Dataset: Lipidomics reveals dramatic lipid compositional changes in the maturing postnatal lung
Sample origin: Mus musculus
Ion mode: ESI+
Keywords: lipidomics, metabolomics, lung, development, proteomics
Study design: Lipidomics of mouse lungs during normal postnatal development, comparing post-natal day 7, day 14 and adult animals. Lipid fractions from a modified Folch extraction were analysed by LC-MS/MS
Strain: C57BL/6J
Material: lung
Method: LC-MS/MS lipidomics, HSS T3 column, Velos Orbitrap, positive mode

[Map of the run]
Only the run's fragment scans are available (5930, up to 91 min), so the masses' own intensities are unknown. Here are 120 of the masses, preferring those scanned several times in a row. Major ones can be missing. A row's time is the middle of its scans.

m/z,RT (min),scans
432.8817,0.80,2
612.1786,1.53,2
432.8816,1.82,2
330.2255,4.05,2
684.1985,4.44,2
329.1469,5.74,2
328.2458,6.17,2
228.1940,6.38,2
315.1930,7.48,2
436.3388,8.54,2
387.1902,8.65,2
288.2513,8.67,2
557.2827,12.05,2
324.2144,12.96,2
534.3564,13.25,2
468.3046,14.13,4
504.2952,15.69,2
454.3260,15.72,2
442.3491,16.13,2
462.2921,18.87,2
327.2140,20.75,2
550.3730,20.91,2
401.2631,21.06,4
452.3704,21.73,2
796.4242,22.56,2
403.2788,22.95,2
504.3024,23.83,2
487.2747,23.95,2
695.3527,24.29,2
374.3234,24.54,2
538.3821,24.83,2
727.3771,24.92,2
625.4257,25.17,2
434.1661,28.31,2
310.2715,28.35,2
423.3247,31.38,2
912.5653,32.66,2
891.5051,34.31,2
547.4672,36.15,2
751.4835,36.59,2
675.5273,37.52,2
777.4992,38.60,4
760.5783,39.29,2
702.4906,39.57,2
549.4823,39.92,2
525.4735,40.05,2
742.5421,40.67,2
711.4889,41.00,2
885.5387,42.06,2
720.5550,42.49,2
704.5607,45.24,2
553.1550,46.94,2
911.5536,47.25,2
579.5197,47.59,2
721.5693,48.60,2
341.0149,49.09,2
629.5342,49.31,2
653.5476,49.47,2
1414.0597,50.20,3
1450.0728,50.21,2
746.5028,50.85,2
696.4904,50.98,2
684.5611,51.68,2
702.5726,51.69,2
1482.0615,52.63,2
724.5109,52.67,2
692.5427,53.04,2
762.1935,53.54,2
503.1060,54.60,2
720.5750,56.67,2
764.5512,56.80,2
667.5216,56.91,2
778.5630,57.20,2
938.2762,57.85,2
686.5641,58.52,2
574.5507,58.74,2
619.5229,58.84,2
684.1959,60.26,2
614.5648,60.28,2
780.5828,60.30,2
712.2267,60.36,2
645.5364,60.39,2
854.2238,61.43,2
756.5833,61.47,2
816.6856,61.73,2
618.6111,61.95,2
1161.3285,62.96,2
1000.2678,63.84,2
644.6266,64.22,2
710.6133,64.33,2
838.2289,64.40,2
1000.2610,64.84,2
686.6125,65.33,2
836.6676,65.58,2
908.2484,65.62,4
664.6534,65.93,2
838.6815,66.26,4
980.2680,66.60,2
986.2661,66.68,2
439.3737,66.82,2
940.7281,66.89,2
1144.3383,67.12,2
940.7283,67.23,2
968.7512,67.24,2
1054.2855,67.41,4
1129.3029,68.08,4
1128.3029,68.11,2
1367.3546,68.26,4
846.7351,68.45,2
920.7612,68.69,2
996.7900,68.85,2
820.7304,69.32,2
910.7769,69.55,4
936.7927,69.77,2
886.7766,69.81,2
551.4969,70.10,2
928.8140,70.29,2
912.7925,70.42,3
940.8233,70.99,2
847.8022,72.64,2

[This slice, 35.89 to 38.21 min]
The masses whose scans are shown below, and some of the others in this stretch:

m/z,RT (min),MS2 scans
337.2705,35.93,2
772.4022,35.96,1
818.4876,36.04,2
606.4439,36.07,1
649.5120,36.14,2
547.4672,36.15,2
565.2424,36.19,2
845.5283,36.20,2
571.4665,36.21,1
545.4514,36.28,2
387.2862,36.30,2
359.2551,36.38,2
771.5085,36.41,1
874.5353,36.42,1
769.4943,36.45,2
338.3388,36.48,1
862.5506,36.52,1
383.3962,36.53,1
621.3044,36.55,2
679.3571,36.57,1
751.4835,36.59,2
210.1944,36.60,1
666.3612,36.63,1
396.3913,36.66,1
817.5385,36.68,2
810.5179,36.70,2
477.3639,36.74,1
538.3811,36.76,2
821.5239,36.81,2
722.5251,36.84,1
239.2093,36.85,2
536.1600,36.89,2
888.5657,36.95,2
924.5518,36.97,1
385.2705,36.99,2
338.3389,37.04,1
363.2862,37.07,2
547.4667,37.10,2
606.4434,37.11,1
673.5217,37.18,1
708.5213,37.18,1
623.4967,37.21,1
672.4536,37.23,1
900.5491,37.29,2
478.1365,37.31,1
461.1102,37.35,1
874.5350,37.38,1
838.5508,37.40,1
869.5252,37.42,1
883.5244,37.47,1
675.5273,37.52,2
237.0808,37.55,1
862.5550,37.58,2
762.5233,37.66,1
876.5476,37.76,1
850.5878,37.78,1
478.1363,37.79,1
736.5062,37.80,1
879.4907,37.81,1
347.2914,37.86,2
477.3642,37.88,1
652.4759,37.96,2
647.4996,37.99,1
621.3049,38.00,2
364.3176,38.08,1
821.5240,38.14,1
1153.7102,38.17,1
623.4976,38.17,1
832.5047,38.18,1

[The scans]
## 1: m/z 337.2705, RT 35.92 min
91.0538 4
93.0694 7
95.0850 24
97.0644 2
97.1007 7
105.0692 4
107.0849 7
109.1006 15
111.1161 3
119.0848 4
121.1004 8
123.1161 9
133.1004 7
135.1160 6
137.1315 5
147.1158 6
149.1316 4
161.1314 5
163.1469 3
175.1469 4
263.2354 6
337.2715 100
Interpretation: Probably MG 18:2, C21H38O4, as [M+H-H2O]+.
Peak formulas, by exact mass:
337.2715: C21H37O3+ (precursor)
263.2354: C18H31O+ (C3H6O2 lost)
175.1469: C13H19+
163.1469: C12H19+
161.1314: C12H17+
149.1316: C11H17+
147.1158: C11H15+
137.1315: C10H17+
135.1160: C10H15+
133.1004: C10H13+
123.1161: C9H15+
121.1004: C9H13+
119.0848: C9H11+
111.1161: C8H15+
109.1006: C8H13+
107.0849: C8H11+
105.0692: C8H9+
97.1007: C7H13+
97.0644: C6H9O+
95.0850: C7H11+
93.0694: C7H9+
91.0538: C7H7+

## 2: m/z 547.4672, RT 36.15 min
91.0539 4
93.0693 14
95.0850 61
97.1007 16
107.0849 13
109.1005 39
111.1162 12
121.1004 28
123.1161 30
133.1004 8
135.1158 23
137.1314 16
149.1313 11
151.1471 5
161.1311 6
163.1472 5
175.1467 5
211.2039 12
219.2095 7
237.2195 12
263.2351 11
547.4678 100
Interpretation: Composition C35H63O4+; not identified further. Class: Glycerolipids.
Peak formulas, by exact mass:
547.4678: C35H63O4+ (precursor)
263.2351: C18H31O+
237.2195: C16H29O+
219.2095: C16H27+
211.2039: C14H27O+
175.1467: C13H19+
163.1472: C12H19+
161.1311: C12H17+
151.1471: C11H19+
149.1313: C11H17+
137.1314: C10H17+
135.1158: C10H15+
133.1004: C10H13+
123.1161: C9H15+
121.1004: C9H13+
111.1162: C8H15+
109.1005: C8H13+
107.0849: C8H11+
97.1007: C7H13+
95.0850: C7H11+
93.0693: C7H9+
91.0539: C7H7+

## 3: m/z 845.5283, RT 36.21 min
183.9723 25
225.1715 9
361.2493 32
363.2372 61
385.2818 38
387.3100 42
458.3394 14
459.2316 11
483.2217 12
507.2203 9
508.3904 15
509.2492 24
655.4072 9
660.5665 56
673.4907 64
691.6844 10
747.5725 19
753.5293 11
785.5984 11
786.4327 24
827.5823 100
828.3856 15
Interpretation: Tentative composition C48H78O10P+. This ion alone may not settle the call.

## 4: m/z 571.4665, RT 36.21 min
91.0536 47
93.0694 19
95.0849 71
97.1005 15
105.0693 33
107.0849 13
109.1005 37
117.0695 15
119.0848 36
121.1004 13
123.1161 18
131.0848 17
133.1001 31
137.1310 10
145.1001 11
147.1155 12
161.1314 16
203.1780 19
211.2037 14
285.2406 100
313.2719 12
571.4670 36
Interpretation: Tentative composition C37H63O4+.
Peak formulas, by exact mass:
571.4670: C37H63O4+ (precursor)
313.2719: C19H37O3+
285.2406: C17H33O3+
211.2037: C14H27O+
203.1780: C15H23+
161.1314: C12H17+
147.1155: C11H15+
145.1001: C11H13+
137.1310: C10H17+
133.1001: C10H13+
131.0848: C10H11+
123.1161: C9H15+
121.1004: C9H13+
119.0848: C9H11+
117.0695: C9H9+
109.1005: C8H13+
107.0849: C8H11+
105.0693: C8H9+
97.1005: C7H13+
95.0849: C7H11+
93.0694: C7H9+
91.0536: C7H7+

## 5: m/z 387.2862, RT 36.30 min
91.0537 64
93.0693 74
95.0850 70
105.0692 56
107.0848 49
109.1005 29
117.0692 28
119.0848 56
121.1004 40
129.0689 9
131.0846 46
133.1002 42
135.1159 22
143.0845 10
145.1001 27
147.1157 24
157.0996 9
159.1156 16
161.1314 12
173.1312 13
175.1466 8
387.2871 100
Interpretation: Composition C25H39O3+; not identified further.
Peak formulas, by exact mass:
387.2871: C25H39O3+ (precursor)
175.1466: C13H19+
173.1312: C13H17+
161.1314: C12H17+
159.1156: C12H15+
157.0996: C12H13+
147.1157: C11H15+
145.1001: C11H13+
143.0845: C11H11+
135.1159: C10H15+
133.1002: C10H13+
131.0846: C10H11+
129.0689: C10H9+
121.1004: C9H13+
119.0848: C9H11+
117.0692: C9H9+
109.1005: C8H13+
107.0848: C8H11+
105.0692: C8H9+
95.0850: C7H11+
93.0693: C7H9+
91.0537: C7H7+

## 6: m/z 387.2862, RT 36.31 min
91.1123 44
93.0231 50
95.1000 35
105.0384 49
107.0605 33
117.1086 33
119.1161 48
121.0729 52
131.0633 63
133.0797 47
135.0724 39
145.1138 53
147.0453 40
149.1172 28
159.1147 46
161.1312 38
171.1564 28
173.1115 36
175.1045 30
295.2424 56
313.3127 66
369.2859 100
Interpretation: Composition C25H39O3+; not identified further. A better scan would help confirm this. Some main peaks are unassigned, so the spectrum may be mixed.

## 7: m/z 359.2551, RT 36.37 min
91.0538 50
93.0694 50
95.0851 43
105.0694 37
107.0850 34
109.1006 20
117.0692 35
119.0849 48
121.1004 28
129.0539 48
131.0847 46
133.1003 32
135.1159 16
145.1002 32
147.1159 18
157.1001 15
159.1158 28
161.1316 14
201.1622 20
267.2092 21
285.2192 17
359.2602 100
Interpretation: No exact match. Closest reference: FA 20:4;O ([M+H-H2O]+ 303.2319), shifted by +56.0262 (+C3H4O). 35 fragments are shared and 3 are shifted. Ion formula C23H35O3+. The link is tentative.
Peak formulas, by exact mass:
285.2192: C20H29O+ (C3H6O2 lost)
267.2092: C20H27+ (C3H8O3 lost)
201.1622: C15H21+
161.1316: C12H17+
159.1158: C12H15+
157.1001: C12H13+
147.1159: C11H15+
145.1002: C11H13+
135.1159: C10H15+
133.1003: C10H13+
131.0847: C10H11+
121.1004: C9H13+
119.0849: C9H11+
117.0692: C9H9+
109.1006: C8H13+
107.0850: C8H11+
105.0694: C8H9+
95.0851: C7H11+
93.0694: C7H9+
91.0538: C7H7+

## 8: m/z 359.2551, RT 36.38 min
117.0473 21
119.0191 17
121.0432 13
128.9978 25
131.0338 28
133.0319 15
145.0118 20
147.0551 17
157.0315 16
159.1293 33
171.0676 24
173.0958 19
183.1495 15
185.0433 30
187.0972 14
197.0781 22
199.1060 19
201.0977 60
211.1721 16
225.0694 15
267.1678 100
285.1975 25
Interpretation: Tentative composition C23H35O3+. Some main peaks are unassigned, so the spectrum may be mixed.

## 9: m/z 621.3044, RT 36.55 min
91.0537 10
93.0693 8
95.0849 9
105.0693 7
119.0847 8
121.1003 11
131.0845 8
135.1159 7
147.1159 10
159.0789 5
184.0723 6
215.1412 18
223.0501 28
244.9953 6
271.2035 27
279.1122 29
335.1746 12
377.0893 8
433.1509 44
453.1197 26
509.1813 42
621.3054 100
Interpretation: Ion C33H51O7P2+, likely [M+H]+ of C33H50O7P2; structure open. Class: Benzene and substituted derivatives.
Peak formulas, by exact mass:
621.3054: C33H51O7P2+ (precursor)
509.1813: C25H35O7P2+
453.1197: C21H27O7P2+
433.1509: C19H31O7P2+
377.0893: C15H23O7P2+
335.1746: C19H28O3P+
279.1122: C15H20O3P+
271.2035: C19H27O+
244.9953: C5H11O7P2+
223.0501: C11H12O3P+
215.1412: C15H19O+
159.0789: C11H11O+
147.1159: C11H15+
135.1159: C10H15+
131.0845: C10H11+
121.1003: C9H13+
119.0847: C9H11+
105.0693: C8H9+
95.0849: C7H11+
93.0693: C7H9+
91.0537: C7H7+

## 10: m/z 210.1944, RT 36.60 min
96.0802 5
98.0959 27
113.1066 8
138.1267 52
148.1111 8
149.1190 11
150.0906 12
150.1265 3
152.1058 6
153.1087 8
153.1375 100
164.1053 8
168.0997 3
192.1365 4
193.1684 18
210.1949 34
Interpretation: Ion C12H24N3+, likely [M+H]+ of C12H23N3; structure open.
Peak formulas, by exact mass:
210.1949: C12H24N3+ (precursor)
193.1684: C12H21N2+ (NH3 lost)
153.1375: C9H17N2+ (C3H7N lost)
149.1190: C10H15N+•
138.1267: C9H16N+ (C3H8N2 lost)
113.1066: C6H13N2+ (C6H11N lost)
98.0959: C6H12N+
96.0802: C6H10N+

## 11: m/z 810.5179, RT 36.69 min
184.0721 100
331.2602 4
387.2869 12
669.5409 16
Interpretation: Composition C44H77NO10P+; not identified further. Class: Glycerophospholipids.
Peak formulas, by exact mass:
669.5409: C43H73O5+
387.2869: C25H39O3+
184.0721: C5H15NO4P+
Chance of each structure:
CCCCCCCCCCCCCCCC(=O)OCC(COP(=O)([O-])OCC[N+](C)(C)C)OC(=O)CCCC=CCC1C=CC(=O)C1=CC1OC1CCCCC as [M+H]+ (0.10)
CCCCCC(=O)C=CC=CCCCCCCCC(=O)OCC(COP(=O)(O)OCC[N+](C)(C)C)OC(=O)CCCCCCCCc1oc(CCC)c(C)c1C as [M+H]+ (0.09)
CCC=CCC(O)C=CC=CCCCCCCCC(=O)OC(COC(=O)CCCCCCCCc1oc(CCC)c(C)c1C)COP(=O)(O)OCC[N+](C)(C)C as [M+H]+ (0.07)
CCC=CCC=CC=CC(O)CCCCCCCC(=O)OC(COC(=O)CCCCCCCCc1oc(CCC)c(C)c1C)COP(=O)(O)OCC[N+](C)(C)C as [M+H]+ (0.07)
CCCCCC=CC=CC(=O)CCCCCCCC(=O)OCC(COP(=O)(O)OCC[N+](C)(C)C)OC(=O)CCCCCCCCc1oc(CCC)c(C)c1C as [M+H]+ (0.07)
not listed (0.60)

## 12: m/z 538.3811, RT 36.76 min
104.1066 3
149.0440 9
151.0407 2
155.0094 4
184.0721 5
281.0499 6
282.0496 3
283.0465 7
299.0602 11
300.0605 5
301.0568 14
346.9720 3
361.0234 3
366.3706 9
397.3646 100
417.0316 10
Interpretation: lysophosphatidylethanolamine; LPE 22:0; C27H56NO7P; [M+H]+.
Peak formulas, by exact mass:
397.3646: C25H49O3+
366.3706: C24H48NO+
155.0094: C3H8O5P+

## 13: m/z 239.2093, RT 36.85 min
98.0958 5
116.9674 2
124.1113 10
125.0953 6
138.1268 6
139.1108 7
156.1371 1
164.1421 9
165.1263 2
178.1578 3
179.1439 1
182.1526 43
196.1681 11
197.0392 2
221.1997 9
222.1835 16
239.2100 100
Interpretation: Ion C14H27N2O+, likely [M+H]+ of C14H26N2O; structure open.
Peak formulas, by exact mass:
239.2100: C14H27N2O+ (precursor)
222.1835: C14H24NO+ (NH3 lost)
221.1997: C14H25N2+ (H2O lost)
196.1681: C12H22NO+ (C2H5N lost)
182.1526: C11H20NO+ (C3H7N lost)
178.1578: C12H20N+ (C2H7NO lost)
164.1421: C11H18N+ (C3H9NO lost)
139.1108: C9H15O+
138.1268: C9H16N+
125.0953: C8H13O+
124.1113: C8H14N+
98.0958: C6H12N+

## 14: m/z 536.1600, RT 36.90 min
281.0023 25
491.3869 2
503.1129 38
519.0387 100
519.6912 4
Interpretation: Reads as siloxane background ion. A better scan would help confirm this.

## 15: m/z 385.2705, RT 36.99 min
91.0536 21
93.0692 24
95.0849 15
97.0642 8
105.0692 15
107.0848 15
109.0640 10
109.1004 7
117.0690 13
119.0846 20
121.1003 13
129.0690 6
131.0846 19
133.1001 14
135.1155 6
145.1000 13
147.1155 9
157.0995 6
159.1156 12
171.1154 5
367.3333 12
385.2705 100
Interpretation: Composition C25H37O3+; not identified further.
Peak formulas, by exact mass:
385.2705: C25H37O3+ (precursor)
171.1154: C13H15+
159.1156: C12H15+
157.0995: C12H13+
147.1155: C11H15+
145.1000: C11H13+
135.1155: C10H15+
133.1001: C10H13+
131.0846: C10H11+
129.0690: C10H9+
121.1003: C9H13+
119.0846: C9H11+
117.0690: C9H9+
109.1004: C8H13+
109.0640: C7H9O+
107.0848: C8H11+
105.0692: C8H9+
97.0642: C6H9O+
95.0849: C7H11+
93.0692: C7H9+
91.0536: C7H7+

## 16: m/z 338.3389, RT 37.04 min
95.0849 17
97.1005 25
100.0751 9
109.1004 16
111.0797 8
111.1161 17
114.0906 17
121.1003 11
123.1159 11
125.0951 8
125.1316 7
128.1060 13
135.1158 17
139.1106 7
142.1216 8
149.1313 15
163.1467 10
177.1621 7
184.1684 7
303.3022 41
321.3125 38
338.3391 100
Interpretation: Ion C22H44NO+, likely [M+H]+ of C22H43NO; structure open. Class: Fatty Acyls.
Peak formulas, by exact mass:
338.3391: C22H44NO+ (precursor)
321.3125: C22H41O+ (NH3 lost)
303.3022: C22H39+ (H2O + NH3 lost)
184.1684: C11H22NO+
177.1621: C13H21+
163.1467: C12H19+
149.1313: C11H17+
142.1216: C8H16NO+
139.1106: C9H15O+
135.1158: C10H15+
128.1060: C7H14NO+
125.1316: C9H17+
125.0951: C8H13O+
123.1159: C9H15+
121.1003: C9H13+
114.0906: C6H12NO+
111.1161: C8H15+
111.0797: C7H11O+
109.1004: C8H13+
100.0751: C5H10NO+
97.1005: C7H13+
95.0849: C7H11+

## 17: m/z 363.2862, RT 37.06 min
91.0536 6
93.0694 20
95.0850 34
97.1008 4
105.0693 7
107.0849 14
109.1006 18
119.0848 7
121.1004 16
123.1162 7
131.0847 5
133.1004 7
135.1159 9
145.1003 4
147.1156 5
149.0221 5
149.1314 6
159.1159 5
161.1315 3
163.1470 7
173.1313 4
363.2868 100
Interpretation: [M+H-H2O]+ of MG 20:3, C23H40O4.
Peak formulas, by exact mass:
363.2868: C23H39O3+ (precursor)
173.1313: C13H17+
163.1470: C12H19+
161.1315: C12H17+
159.1159: C12H15+
149.1314: C11H17+
147.1156: C11H15+
145.1003: C11H13+
135.1159: C10H15+
133.1004: C10H13+
131.0847: C10H11+
123.1162: C9H15+
121.1004: C9H13+
119.0848: C9H11+
109.1006: C8H13+
107.0849: C8H11+
105.0693: C8H9+
97.1008: C7H13+
95.0850: C7H11+
93.0694: C7H9+
91.0536: C7H7+

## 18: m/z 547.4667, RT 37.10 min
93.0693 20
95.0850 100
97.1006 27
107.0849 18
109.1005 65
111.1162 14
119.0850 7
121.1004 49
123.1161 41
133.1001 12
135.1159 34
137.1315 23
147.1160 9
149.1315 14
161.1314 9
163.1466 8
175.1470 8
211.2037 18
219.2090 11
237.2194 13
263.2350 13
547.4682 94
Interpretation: Composition C35H63O4+; not identified further. Class: Glycerolipids.
Peak formulas, by exact mass:
547.4682: C35H63O4+ (precursor)
263.2350: C18H31O+
237.2194: C16H29O+
219.2090: C16H27+
211.2037: C14H27O+
175.1470: C13H19+
163.1466: C12H19+
161.1314: C12H17+
149.1315: C11H17+
147.1160: C11H15+
137.1315: C10H17+
135.1159: C10H15+
133.1001: C10H13+
123.1161: C9H15+
121.1004: C9H13+
119.0850: C9H11+
111.1162: C8H15+
109.1005: C8H13+
107.0849: C8H11+
97.1006: C7H13+
95.0850: C7H11+
93.0693: C7H9+

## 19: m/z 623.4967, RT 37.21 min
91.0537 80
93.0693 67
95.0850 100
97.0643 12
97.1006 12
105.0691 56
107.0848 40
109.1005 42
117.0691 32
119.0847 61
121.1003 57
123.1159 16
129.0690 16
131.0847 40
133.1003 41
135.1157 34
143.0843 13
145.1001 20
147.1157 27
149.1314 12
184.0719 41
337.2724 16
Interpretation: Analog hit: DG 36:6 | [M+H-H2O]+ | delta +28.0313 | +C2H4. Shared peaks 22, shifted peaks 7. Ion formula C41H67O4+. Reads as C2H4 more (chain two carbons longer, or two methyls). The link is tentative.
Peak formulas, by exact mass:
149.1314: C11H17+
147.1157: C11H15+
145.1001: C11H13+
143.0843: C11H11+
135.1157: C10H15+
133.1003: C10H13+
131.0847: C10H11+
123.1159: C9H15+
121.1003: C9H13+
119.0847: C9H11+
117.0691: C9H9+
109.1005: C8H13+
107.0848: C8H11+
105.0691: C8H9+
97.1006: C7H13+
95.0850: C7H11+
93.0693: C7H9+
91.0537: C7H7+

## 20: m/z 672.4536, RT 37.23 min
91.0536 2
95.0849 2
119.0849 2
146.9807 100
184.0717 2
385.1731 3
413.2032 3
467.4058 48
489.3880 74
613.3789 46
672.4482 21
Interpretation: [M+Na]+ of PC 26:0, C34H68NO8P.
Peak formulas, by exact mass:
672.4482: C34H68NNaO8P+ (precursor)
613.3789: C31H59NaO8P+ (C3H9N lost)
489.3880: C29H54NaO4+
146.9807: C2H5NaO4P+

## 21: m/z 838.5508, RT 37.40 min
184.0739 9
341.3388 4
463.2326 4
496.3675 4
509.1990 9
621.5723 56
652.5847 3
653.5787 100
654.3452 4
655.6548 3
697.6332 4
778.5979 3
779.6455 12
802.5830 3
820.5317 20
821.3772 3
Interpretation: Tentative composition C46H81NO10P+. A better scan would help confirm this.

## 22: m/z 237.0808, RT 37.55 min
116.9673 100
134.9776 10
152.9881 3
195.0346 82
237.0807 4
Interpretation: Reads as inorganic or metal-containing ion.

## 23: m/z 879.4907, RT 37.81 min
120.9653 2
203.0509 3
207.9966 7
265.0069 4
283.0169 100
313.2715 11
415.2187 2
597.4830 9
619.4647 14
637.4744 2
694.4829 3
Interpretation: [M+Na]+ of PI 36:5, C45H77O13P.
Peak formulas, by exact mass:
313.2715: C19H37O3+
283.0169: C6H13NaO9P+

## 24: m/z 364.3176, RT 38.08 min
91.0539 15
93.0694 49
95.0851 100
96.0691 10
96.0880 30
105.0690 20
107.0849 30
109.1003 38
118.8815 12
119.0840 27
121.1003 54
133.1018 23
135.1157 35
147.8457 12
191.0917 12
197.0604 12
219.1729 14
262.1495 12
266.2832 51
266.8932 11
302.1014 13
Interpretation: Composition C23H42NO2+; not identified further.
Peak formulas, by exact mass:
266.2832: C18H36N+ (C5H6O2 lost)
219.1729: C15H23O+
135.1157: C10H15+
121.1003: C9H13+
119.0840: C9H11+
109.1003: C8H13+
107.0849: C8H11+
105.0690: C8H9+
95.0851: C7H11+
93.0694: C7H9+
91.0539: C7H7+

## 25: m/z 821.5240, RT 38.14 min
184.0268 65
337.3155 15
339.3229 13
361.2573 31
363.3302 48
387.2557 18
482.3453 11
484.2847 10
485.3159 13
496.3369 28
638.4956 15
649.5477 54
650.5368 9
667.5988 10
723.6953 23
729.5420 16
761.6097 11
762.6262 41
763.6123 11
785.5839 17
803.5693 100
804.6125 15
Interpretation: Tentative composition C46H78O10P+. A better scan would help confirm this.

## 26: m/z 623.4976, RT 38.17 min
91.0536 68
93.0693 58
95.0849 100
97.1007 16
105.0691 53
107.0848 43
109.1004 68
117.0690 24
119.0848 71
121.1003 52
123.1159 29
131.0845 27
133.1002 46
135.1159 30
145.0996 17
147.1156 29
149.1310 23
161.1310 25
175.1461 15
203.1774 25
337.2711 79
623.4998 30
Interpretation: Ion C41H67O4+, likely [M+H-H2O]+ of C41H68O5; structure open.
Peak formulas, by exact mass:
623.4998: C41H67O4+ (precursor)
337.2711: C21H37O3+
203.1774: C15H23+
175.1461: C13H19+
161.1310: C12H17+
149.1310: C11H17+
147.1156: C11H15+
145.0996: C11H13+
135.1159: C10H15+
133.1002: C10H13+
131.0845: C10H11+
123.1159: C9H15+
121.1003: C9H13+
119.0848: C9H11+
117.0690: C9H9+
109.1004: C8H13+
107.0848: C8H11+
105.0691: C8H9+
97.1007: C7H13+
95.0849: C7H11+
93.0693: C7H9+
91.0536: C7H7+

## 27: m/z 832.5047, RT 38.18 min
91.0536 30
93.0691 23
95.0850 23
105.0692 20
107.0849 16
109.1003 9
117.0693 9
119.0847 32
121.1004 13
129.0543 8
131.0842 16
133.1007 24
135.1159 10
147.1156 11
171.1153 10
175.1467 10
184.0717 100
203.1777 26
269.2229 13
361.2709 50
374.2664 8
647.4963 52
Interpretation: Fragments are those of a phosphatidylserine. Mass fits PS 40:8, C46H74NO10P, as [M+H]+.
Peak formulas, by exact mass:
374.2664: C23H36NO3+
361.2709: C23H37O3+
203.1777: C15H23+
175.1467: C13H19+
171.1153: C13H15+
147.1156: C11H15+
135.1159: C10H15+
133.1007: C10H13+
131.0842: C10H11+
129.0543: C6H9O3+
121.1004: C9H13+
119.0847: C9H11+
117.0693: C9H9+
109.1003: C8H13+
107.0849: C8H11+
105.0692: C8H9+
95.0850: C7H11+
93.0691: C7H9+
91.0536: C7H7+

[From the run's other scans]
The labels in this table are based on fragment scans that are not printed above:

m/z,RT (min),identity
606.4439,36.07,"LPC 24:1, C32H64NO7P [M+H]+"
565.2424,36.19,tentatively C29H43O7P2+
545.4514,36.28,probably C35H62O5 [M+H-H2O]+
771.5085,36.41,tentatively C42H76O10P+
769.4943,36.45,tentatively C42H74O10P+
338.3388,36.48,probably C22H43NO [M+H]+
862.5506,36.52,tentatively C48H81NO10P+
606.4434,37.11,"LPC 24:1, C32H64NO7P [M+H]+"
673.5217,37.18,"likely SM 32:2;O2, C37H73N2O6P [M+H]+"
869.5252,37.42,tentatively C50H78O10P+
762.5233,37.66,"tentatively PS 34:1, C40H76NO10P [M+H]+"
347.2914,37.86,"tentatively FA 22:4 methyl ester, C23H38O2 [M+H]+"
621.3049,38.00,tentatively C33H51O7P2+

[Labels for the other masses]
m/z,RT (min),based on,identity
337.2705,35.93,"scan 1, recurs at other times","likely MG 18:2, C21H38O4 [M+H-H2O]+ (perhaps background, or a peak's tail)"
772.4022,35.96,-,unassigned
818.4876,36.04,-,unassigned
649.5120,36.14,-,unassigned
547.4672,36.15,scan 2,C35H63O4+
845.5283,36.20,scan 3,tentatively C48H78O10P+
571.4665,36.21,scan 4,tentatively C37H63O4+
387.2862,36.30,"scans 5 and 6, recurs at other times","C25H39O3+ (perhaps background, or a peak's tail)"
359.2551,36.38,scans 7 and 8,C23H35O3+
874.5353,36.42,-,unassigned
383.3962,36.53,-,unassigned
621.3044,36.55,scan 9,probably C33H50O7P2 [M+H]+
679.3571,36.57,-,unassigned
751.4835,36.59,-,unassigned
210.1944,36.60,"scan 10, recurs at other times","probably C12H23N3 [M+H]+ (perhaps background, or a peak's tail)"
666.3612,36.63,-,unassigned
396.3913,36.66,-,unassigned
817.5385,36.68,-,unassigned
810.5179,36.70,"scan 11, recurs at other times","C44H77NO10P+ (perhaps background, or a peak's tail)"
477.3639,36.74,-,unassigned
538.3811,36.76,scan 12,"LPE 22:0, C27H56NO7P [M+H]+"
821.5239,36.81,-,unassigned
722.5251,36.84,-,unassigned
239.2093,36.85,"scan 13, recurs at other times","probably C14H26N2O [M+H]+ (perhaps background, or a peak's tail)"
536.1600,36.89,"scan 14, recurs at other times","probably a siloxane background ion (perhaps background, or a peak's tail)"
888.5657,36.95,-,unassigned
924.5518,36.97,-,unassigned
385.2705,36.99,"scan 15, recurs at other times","C25H37O3+ (perhaps background, or a peak's tail)"
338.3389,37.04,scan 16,probably C22H43NO [M+H]+
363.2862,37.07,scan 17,"MG 20:3, C23H40O4 [M+H-H2O]+"
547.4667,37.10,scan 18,C35H63O4+
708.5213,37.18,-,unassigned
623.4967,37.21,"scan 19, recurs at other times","C41H67O4+ (perhaps background, or a peak's tail)"
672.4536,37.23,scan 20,"PC 26:0, C34H68NO8P [M+Na]+"
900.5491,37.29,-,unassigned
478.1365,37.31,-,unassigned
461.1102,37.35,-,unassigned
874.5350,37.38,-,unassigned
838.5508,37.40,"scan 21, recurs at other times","tentatively C46H81NO10P+ (perhaps background, or a peak's tail)"
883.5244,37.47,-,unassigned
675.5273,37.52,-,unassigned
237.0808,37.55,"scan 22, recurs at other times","probably an inorganic or metal-containing ion (perhaps background, or a peak's tail)"
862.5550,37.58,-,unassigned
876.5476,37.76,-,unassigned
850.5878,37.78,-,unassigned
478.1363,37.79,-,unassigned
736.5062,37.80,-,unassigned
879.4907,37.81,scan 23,"PI 36:5, C45H77O13P [M+Na]+"
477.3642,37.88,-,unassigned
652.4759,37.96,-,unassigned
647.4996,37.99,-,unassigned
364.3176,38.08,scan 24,C23H42NO2+
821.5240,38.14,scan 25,tentatively C46H78O10P+
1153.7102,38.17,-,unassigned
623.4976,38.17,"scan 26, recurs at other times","probably C41H68O5 [M+H-H2O]+ (perhaps background, or a peak's tail)"
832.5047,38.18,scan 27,"PS 40:8, C46H74NO10P [M+H]+"